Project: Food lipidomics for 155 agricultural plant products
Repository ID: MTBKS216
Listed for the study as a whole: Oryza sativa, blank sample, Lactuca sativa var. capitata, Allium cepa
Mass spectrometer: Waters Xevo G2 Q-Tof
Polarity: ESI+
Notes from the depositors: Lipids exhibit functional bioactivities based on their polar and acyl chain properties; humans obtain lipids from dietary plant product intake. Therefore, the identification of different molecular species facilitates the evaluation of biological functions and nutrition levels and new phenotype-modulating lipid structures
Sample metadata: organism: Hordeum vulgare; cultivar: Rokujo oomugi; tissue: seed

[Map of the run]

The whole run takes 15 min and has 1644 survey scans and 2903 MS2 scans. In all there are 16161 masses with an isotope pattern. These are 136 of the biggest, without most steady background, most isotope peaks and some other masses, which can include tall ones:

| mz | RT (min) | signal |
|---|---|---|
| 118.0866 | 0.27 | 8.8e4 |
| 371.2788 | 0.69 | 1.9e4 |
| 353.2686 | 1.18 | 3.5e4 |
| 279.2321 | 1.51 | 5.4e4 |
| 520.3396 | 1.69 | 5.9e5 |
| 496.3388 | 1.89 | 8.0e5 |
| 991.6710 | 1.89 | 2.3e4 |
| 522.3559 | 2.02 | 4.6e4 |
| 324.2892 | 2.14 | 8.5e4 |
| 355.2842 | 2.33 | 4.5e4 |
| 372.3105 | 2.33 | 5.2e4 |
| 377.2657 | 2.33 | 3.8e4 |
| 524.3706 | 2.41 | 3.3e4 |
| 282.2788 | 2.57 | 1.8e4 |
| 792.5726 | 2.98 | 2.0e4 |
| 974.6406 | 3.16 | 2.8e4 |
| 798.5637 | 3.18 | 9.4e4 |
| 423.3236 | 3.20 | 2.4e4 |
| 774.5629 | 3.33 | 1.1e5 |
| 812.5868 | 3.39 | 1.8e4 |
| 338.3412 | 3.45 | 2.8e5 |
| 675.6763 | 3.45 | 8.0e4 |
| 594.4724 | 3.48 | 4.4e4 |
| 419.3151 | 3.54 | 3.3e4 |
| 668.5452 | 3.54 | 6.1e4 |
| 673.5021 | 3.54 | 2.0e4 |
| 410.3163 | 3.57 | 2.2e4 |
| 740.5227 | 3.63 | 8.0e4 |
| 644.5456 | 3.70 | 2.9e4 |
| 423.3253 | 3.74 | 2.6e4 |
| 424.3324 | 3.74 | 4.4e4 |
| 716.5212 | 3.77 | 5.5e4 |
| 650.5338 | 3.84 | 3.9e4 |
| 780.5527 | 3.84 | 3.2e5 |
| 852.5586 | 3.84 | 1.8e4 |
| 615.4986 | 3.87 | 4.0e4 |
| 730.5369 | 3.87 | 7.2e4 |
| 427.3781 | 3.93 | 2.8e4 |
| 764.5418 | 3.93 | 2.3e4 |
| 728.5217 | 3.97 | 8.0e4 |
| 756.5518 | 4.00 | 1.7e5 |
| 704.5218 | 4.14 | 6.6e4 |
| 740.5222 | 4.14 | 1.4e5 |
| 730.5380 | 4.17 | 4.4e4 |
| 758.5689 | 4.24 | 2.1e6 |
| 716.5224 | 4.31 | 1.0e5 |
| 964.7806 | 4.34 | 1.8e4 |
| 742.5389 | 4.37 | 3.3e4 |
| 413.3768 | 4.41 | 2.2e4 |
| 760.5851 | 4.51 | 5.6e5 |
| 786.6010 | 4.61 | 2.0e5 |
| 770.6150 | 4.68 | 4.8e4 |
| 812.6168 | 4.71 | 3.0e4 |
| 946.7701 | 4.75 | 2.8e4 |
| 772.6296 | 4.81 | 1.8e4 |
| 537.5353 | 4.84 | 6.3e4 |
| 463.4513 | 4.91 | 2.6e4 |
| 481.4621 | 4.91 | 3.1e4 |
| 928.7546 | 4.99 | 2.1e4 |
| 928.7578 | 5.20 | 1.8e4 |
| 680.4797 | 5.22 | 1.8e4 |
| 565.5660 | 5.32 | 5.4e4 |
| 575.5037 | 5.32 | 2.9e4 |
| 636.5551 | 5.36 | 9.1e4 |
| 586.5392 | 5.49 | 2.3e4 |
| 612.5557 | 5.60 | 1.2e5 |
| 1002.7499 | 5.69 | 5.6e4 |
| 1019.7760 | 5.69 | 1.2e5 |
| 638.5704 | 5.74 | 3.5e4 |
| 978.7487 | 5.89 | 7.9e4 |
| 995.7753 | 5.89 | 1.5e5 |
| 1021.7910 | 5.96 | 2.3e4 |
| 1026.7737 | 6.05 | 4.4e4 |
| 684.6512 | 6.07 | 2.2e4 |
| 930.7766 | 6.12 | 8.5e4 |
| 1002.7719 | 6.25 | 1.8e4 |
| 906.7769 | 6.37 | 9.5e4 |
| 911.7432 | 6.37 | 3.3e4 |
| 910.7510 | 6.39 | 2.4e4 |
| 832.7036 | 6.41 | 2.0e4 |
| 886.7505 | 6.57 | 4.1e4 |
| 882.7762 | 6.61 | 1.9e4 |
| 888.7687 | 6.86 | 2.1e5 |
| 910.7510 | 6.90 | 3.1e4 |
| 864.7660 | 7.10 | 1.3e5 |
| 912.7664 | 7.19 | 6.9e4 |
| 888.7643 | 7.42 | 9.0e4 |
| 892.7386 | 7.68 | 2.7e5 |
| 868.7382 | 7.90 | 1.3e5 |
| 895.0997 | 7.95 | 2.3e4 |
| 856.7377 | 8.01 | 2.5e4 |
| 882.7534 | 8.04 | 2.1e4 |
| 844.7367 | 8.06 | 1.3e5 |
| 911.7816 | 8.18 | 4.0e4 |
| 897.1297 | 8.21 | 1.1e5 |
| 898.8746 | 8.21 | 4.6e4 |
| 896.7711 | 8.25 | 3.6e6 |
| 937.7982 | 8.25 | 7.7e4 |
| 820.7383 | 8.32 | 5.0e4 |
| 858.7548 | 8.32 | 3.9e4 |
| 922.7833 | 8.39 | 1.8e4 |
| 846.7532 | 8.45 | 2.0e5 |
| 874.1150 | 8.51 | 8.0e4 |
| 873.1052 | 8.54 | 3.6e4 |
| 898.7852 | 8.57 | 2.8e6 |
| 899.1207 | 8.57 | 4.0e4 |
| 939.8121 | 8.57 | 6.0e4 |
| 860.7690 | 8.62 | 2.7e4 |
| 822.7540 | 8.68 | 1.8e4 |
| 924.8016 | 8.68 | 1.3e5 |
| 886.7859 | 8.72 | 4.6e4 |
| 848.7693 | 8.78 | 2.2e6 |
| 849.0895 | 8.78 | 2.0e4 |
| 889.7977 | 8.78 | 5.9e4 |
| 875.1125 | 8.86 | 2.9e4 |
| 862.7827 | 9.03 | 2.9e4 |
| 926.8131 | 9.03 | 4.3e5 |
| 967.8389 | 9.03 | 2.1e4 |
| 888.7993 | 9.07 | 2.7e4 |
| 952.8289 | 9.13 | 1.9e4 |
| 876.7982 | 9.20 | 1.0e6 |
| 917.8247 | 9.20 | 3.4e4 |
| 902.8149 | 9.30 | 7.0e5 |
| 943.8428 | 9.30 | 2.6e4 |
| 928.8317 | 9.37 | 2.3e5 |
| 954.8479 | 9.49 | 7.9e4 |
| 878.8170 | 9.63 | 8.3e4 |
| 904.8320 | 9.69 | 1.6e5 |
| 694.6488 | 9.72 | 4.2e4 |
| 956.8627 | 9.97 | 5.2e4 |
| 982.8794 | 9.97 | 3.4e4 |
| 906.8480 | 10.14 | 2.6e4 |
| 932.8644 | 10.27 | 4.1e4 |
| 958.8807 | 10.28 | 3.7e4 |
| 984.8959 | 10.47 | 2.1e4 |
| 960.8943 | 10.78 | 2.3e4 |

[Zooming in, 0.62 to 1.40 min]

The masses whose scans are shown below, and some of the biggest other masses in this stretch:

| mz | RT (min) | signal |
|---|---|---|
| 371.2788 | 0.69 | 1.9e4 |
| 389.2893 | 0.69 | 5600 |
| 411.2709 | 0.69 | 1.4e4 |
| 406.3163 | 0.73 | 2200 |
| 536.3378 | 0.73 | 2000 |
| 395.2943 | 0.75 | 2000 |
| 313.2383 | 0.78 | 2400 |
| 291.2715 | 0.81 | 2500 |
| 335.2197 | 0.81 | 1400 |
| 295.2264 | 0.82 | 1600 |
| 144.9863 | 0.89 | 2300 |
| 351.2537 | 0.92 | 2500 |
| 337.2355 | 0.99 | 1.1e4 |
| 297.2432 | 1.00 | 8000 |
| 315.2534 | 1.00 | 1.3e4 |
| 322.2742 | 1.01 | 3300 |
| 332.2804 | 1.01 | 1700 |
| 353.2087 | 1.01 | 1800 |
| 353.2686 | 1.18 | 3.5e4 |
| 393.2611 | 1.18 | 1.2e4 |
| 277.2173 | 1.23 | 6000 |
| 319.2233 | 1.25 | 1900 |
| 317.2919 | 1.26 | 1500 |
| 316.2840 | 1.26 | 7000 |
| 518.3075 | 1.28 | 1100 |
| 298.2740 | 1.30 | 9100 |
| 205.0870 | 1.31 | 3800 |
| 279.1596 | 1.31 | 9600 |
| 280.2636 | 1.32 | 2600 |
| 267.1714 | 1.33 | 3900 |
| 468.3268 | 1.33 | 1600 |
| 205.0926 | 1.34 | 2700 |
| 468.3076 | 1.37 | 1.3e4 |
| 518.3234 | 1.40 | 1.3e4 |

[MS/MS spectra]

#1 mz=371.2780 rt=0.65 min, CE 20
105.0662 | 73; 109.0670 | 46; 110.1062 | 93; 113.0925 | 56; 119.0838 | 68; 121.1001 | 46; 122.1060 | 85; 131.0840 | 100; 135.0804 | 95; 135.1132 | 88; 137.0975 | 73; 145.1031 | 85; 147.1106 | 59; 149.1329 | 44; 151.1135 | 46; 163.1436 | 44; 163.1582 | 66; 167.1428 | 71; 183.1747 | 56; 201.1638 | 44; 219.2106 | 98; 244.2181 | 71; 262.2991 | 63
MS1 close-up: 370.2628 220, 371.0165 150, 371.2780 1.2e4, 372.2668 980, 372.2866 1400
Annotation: Best ion formula, uncertain: C21H39O5+. Some main peaks are unassigned, so the spectrum may be mixed.

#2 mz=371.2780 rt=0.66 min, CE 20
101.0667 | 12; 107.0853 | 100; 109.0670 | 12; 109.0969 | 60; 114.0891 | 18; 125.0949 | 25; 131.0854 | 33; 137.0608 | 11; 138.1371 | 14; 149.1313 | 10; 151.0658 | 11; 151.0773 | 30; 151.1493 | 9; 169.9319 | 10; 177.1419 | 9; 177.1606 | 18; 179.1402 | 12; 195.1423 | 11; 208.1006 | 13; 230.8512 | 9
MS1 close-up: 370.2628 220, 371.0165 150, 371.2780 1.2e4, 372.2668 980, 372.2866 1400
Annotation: Best ion formula, uncertain: C21H39O5+. This spectrum alone may not be enough to confirm it.

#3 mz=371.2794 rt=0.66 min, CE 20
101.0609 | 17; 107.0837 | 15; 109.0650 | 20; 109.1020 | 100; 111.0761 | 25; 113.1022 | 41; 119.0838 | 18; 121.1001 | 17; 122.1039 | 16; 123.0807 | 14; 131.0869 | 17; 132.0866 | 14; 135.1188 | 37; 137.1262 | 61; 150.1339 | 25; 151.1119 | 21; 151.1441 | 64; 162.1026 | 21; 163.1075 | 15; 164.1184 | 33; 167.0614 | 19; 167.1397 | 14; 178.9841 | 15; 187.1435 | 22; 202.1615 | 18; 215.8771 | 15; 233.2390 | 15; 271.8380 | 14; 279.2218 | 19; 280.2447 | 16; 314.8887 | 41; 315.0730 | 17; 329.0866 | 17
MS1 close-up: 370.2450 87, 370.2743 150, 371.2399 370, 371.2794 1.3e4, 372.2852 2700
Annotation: Best ion formula, uncertain: C21H39O5+. Some main peaks are unassigned, so the spectrum may be mixed.

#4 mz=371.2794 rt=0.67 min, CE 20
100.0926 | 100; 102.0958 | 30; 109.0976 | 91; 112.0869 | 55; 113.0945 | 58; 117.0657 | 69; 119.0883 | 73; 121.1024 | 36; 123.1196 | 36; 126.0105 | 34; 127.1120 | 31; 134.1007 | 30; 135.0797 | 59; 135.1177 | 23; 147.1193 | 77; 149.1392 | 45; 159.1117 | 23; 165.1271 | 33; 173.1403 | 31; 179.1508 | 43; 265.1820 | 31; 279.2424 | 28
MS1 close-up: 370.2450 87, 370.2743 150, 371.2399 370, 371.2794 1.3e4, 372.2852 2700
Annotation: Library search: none. No confident formula. Fragments with one fitting formula: 149.1392 C5H17N4O+, 135.1177 C10H15+, 121.1024 C9H13+.

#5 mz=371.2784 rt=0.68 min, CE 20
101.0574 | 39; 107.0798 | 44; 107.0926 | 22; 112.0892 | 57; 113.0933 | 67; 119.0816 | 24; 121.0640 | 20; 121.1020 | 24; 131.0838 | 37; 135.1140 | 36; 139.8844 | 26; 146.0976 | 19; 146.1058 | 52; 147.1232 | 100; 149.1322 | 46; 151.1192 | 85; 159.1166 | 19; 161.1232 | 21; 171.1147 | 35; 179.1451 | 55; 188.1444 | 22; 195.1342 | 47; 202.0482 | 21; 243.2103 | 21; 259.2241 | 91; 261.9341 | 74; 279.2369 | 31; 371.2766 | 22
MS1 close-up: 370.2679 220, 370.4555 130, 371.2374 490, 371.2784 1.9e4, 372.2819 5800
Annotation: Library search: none. No confident formula. Fragments with one fitting formula: 159.1166 C12H15+, 149.1322 C11H17+, 147.1232 C5H15N4O+, 146.0976 C10H12N+, 121.1020 C9H13+.

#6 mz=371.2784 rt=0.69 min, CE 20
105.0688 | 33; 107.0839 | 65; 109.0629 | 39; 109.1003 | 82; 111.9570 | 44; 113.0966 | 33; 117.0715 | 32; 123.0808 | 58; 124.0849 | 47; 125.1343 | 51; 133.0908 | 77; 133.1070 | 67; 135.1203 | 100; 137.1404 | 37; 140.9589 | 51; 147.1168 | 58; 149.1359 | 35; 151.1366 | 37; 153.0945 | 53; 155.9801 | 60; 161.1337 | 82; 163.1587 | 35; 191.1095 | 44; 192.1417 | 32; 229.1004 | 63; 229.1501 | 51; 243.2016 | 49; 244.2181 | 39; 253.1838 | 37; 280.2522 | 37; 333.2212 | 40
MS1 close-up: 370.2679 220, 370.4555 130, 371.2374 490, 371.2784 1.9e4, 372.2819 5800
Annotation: Best ion formula, uncertain: C21H39O5+. This spectrum alone may not be enough to confirm it. Some main peaks are unassigned, so the spectrum may be mixed.

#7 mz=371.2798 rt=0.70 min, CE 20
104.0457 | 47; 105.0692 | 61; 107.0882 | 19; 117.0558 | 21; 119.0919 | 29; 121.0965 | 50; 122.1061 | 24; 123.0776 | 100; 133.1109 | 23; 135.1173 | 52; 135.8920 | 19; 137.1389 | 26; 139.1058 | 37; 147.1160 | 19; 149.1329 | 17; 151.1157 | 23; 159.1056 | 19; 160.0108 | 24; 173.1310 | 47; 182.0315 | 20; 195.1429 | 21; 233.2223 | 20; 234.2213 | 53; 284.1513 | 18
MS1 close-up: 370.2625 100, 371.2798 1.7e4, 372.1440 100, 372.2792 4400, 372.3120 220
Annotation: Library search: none. No confident formula. Fragments with one fitting formula: 149.1329 C11H17+, 135.1173 C10H15+, 121.0965 C4H13N2O2+.

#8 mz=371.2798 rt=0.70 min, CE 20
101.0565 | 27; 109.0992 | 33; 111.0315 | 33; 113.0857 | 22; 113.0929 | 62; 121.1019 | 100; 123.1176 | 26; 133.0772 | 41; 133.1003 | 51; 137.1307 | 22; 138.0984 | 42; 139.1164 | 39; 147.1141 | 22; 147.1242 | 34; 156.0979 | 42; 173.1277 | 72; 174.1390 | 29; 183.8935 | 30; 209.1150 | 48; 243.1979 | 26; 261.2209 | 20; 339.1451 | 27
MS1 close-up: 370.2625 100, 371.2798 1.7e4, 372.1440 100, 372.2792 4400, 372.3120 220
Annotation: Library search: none. No confident formula. Fragments with one fitting formula: 147.1242 C5H15N4O+, 123.1176 C9H15+, 121.1019 C9H13+.

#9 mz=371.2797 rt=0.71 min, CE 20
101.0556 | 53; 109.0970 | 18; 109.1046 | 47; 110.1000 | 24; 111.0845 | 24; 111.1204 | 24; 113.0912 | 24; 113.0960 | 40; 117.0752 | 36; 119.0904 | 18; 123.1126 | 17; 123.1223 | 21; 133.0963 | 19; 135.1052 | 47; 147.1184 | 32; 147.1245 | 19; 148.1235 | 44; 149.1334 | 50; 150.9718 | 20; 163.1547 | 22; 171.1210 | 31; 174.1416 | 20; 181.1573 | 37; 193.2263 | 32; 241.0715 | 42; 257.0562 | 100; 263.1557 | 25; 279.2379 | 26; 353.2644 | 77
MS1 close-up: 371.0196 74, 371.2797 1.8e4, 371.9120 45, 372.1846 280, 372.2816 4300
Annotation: Best ion formula, uncertain: C21H39O5+. Some main peaks are unassigned, so the spectrum may be mixed.

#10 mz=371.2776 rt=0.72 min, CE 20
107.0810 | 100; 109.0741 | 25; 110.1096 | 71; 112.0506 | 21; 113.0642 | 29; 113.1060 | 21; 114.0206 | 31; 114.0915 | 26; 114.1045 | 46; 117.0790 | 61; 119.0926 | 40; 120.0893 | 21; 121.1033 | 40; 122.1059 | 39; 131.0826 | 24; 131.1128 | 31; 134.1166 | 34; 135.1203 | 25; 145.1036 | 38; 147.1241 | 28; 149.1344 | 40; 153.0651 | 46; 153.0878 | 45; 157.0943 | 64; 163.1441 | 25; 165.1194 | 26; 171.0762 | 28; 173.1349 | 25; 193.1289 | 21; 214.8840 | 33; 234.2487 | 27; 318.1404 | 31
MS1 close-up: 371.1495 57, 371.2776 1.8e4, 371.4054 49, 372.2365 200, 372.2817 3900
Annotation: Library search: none. No confident formula. Fragments with one fitting formula: 147.1241 C5H15N4O+, 134.1166 C6H16NO2+, 113.1060 C6H13N2+, 107.0810 C3H11N2O2+.

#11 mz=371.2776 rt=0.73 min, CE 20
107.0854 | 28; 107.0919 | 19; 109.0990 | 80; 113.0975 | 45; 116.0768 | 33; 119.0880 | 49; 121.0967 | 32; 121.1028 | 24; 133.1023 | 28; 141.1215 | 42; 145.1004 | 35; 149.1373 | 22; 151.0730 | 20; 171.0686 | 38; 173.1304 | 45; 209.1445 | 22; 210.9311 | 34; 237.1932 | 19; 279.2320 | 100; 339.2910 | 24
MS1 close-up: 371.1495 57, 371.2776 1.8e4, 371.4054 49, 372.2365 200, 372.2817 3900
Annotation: Best ion formula, uncertain: C21H39O5+. Some main peaks are unassigned, so the spectrum may be mixed.

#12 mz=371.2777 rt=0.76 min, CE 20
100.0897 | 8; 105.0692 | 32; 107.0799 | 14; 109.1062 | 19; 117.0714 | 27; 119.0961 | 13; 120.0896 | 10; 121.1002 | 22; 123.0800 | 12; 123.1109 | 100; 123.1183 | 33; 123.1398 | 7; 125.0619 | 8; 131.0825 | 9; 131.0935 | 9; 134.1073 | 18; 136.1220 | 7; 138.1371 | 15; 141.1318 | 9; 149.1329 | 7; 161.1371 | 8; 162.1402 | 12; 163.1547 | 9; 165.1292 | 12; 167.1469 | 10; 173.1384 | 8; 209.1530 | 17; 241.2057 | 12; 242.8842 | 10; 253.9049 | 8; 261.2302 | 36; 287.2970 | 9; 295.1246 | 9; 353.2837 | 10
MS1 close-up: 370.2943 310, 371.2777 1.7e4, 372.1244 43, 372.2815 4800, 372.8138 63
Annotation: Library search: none. No confident formula. Fragments with one fitting formula: 173.1384 C7H17N4O+, 163.1547 C6H19N4O+, 149.1329 C11H17+.

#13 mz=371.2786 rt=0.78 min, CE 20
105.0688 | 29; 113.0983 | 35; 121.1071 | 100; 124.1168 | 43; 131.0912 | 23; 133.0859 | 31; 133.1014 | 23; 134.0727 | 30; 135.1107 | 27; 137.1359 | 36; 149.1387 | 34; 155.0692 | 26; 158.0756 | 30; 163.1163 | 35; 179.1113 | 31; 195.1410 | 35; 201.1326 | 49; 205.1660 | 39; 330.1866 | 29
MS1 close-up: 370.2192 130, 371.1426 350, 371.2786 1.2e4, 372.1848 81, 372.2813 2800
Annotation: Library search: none. No confident formula. Fragments with one fitting formula: 149.1387 C5H17N4O+, 133.1014 C10H13+.

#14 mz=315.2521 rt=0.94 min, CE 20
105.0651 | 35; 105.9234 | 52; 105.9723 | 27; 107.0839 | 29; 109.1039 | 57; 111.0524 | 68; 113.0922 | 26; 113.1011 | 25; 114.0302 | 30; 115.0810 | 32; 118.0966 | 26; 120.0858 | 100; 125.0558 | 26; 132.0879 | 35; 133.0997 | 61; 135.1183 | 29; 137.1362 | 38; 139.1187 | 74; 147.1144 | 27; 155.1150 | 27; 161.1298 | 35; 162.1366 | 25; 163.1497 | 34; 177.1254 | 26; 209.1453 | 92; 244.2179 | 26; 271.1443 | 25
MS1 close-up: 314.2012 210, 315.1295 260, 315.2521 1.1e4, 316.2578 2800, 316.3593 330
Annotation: Best ion formula, uncertain: C18H35O4+. This scan alone may not settle the call. Some main peaks are unassigned, so the spectrum may be mixed.

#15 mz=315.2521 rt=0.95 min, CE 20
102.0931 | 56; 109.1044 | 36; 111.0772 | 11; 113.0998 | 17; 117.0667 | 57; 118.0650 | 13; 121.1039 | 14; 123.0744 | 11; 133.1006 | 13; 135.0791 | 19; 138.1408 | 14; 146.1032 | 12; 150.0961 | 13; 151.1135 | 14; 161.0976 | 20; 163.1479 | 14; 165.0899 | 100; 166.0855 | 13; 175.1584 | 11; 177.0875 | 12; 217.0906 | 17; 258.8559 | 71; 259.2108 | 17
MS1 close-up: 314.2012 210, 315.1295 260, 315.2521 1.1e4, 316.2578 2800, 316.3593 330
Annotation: Best ion formula, uncertain: C18H35O4+. This scan alone may not settle the call. Some main peaks are unassigned, so the spectrum may be mixed.

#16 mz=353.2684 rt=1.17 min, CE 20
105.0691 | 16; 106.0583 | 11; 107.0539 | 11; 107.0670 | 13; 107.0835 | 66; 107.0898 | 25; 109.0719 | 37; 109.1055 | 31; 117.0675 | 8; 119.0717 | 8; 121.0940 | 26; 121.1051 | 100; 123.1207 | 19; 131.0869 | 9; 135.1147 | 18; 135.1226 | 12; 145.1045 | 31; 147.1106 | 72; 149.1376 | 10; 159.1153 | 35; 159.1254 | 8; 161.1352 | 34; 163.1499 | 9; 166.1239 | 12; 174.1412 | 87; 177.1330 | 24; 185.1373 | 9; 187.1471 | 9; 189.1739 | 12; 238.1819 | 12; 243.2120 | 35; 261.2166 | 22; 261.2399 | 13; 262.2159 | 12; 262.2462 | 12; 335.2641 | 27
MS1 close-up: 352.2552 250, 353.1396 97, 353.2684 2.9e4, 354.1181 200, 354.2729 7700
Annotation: Best ion formula, uncertain: C21H37O4+. Some main peaks are unassigned, so the spectrum may be mixed.

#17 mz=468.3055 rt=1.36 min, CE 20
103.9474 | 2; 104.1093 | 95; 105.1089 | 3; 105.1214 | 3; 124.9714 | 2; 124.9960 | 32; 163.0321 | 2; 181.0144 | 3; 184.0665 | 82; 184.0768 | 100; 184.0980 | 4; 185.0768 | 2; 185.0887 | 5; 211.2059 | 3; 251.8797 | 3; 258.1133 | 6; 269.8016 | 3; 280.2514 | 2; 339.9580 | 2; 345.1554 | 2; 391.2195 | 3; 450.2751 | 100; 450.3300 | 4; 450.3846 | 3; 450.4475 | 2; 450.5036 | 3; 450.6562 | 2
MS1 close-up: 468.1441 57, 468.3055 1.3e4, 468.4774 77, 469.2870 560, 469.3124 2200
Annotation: Best ion formula, uncertain: C22H47NO7P+. This scan alone may not settle the call.

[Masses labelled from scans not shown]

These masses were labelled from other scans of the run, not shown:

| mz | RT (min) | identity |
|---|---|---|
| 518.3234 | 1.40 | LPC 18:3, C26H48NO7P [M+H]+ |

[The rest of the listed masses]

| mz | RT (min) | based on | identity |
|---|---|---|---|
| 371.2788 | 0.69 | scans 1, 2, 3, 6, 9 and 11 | tentatively C21H39O5+ (the spectrum may be mixed) |
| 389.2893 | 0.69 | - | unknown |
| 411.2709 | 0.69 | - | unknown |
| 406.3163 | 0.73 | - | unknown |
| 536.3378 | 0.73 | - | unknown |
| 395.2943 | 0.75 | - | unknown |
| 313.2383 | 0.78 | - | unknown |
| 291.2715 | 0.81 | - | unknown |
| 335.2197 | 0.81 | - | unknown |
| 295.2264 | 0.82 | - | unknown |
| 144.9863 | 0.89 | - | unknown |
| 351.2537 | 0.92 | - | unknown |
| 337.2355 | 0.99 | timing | probably [M+Na]+ of the molecule that gives 315.2534 (tentatively C18H34O4) |
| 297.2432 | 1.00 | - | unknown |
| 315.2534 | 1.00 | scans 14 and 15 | tentatively C18H35O4+ (the spectrum may be mixed), which with 337.2355, 332.2804 and 353.2087 fits [M+H]+ of C18H34O4 |
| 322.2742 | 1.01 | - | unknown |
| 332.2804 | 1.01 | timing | probably [M+NH4]+ of the molecule that gives 315.2534 (tentatively C18H34O4) |
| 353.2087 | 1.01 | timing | probably [M+K]+ of the molecule that gives 315.2534 (tentatively C18H34O4) |
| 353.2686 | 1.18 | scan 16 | tentatively C21H37O4+ (the spectrum may be mixed) |
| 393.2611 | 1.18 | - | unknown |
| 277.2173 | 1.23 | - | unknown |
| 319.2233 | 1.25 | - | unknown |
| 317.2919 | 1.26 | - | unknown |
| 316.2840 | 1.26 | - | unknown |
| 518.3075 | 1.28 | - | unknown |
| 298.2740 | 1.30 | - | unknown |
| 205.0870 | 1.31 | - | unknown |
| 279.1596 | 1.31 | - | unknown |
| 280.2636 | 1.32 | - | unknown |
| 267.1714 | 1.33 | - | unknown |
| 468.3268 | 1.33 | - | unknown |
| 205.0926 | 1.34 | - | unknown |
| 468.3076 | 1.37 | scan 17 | tentatively C22H47NO7P+ |

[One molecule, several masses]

- At 1.00 min, 4 masses probably come from one molecule, C18H34O4: 315.2534 [M+H]+, 337.2355 [M+Na]+, 332.2804 [M+NH4]+ and 353.2087 [M+K]+.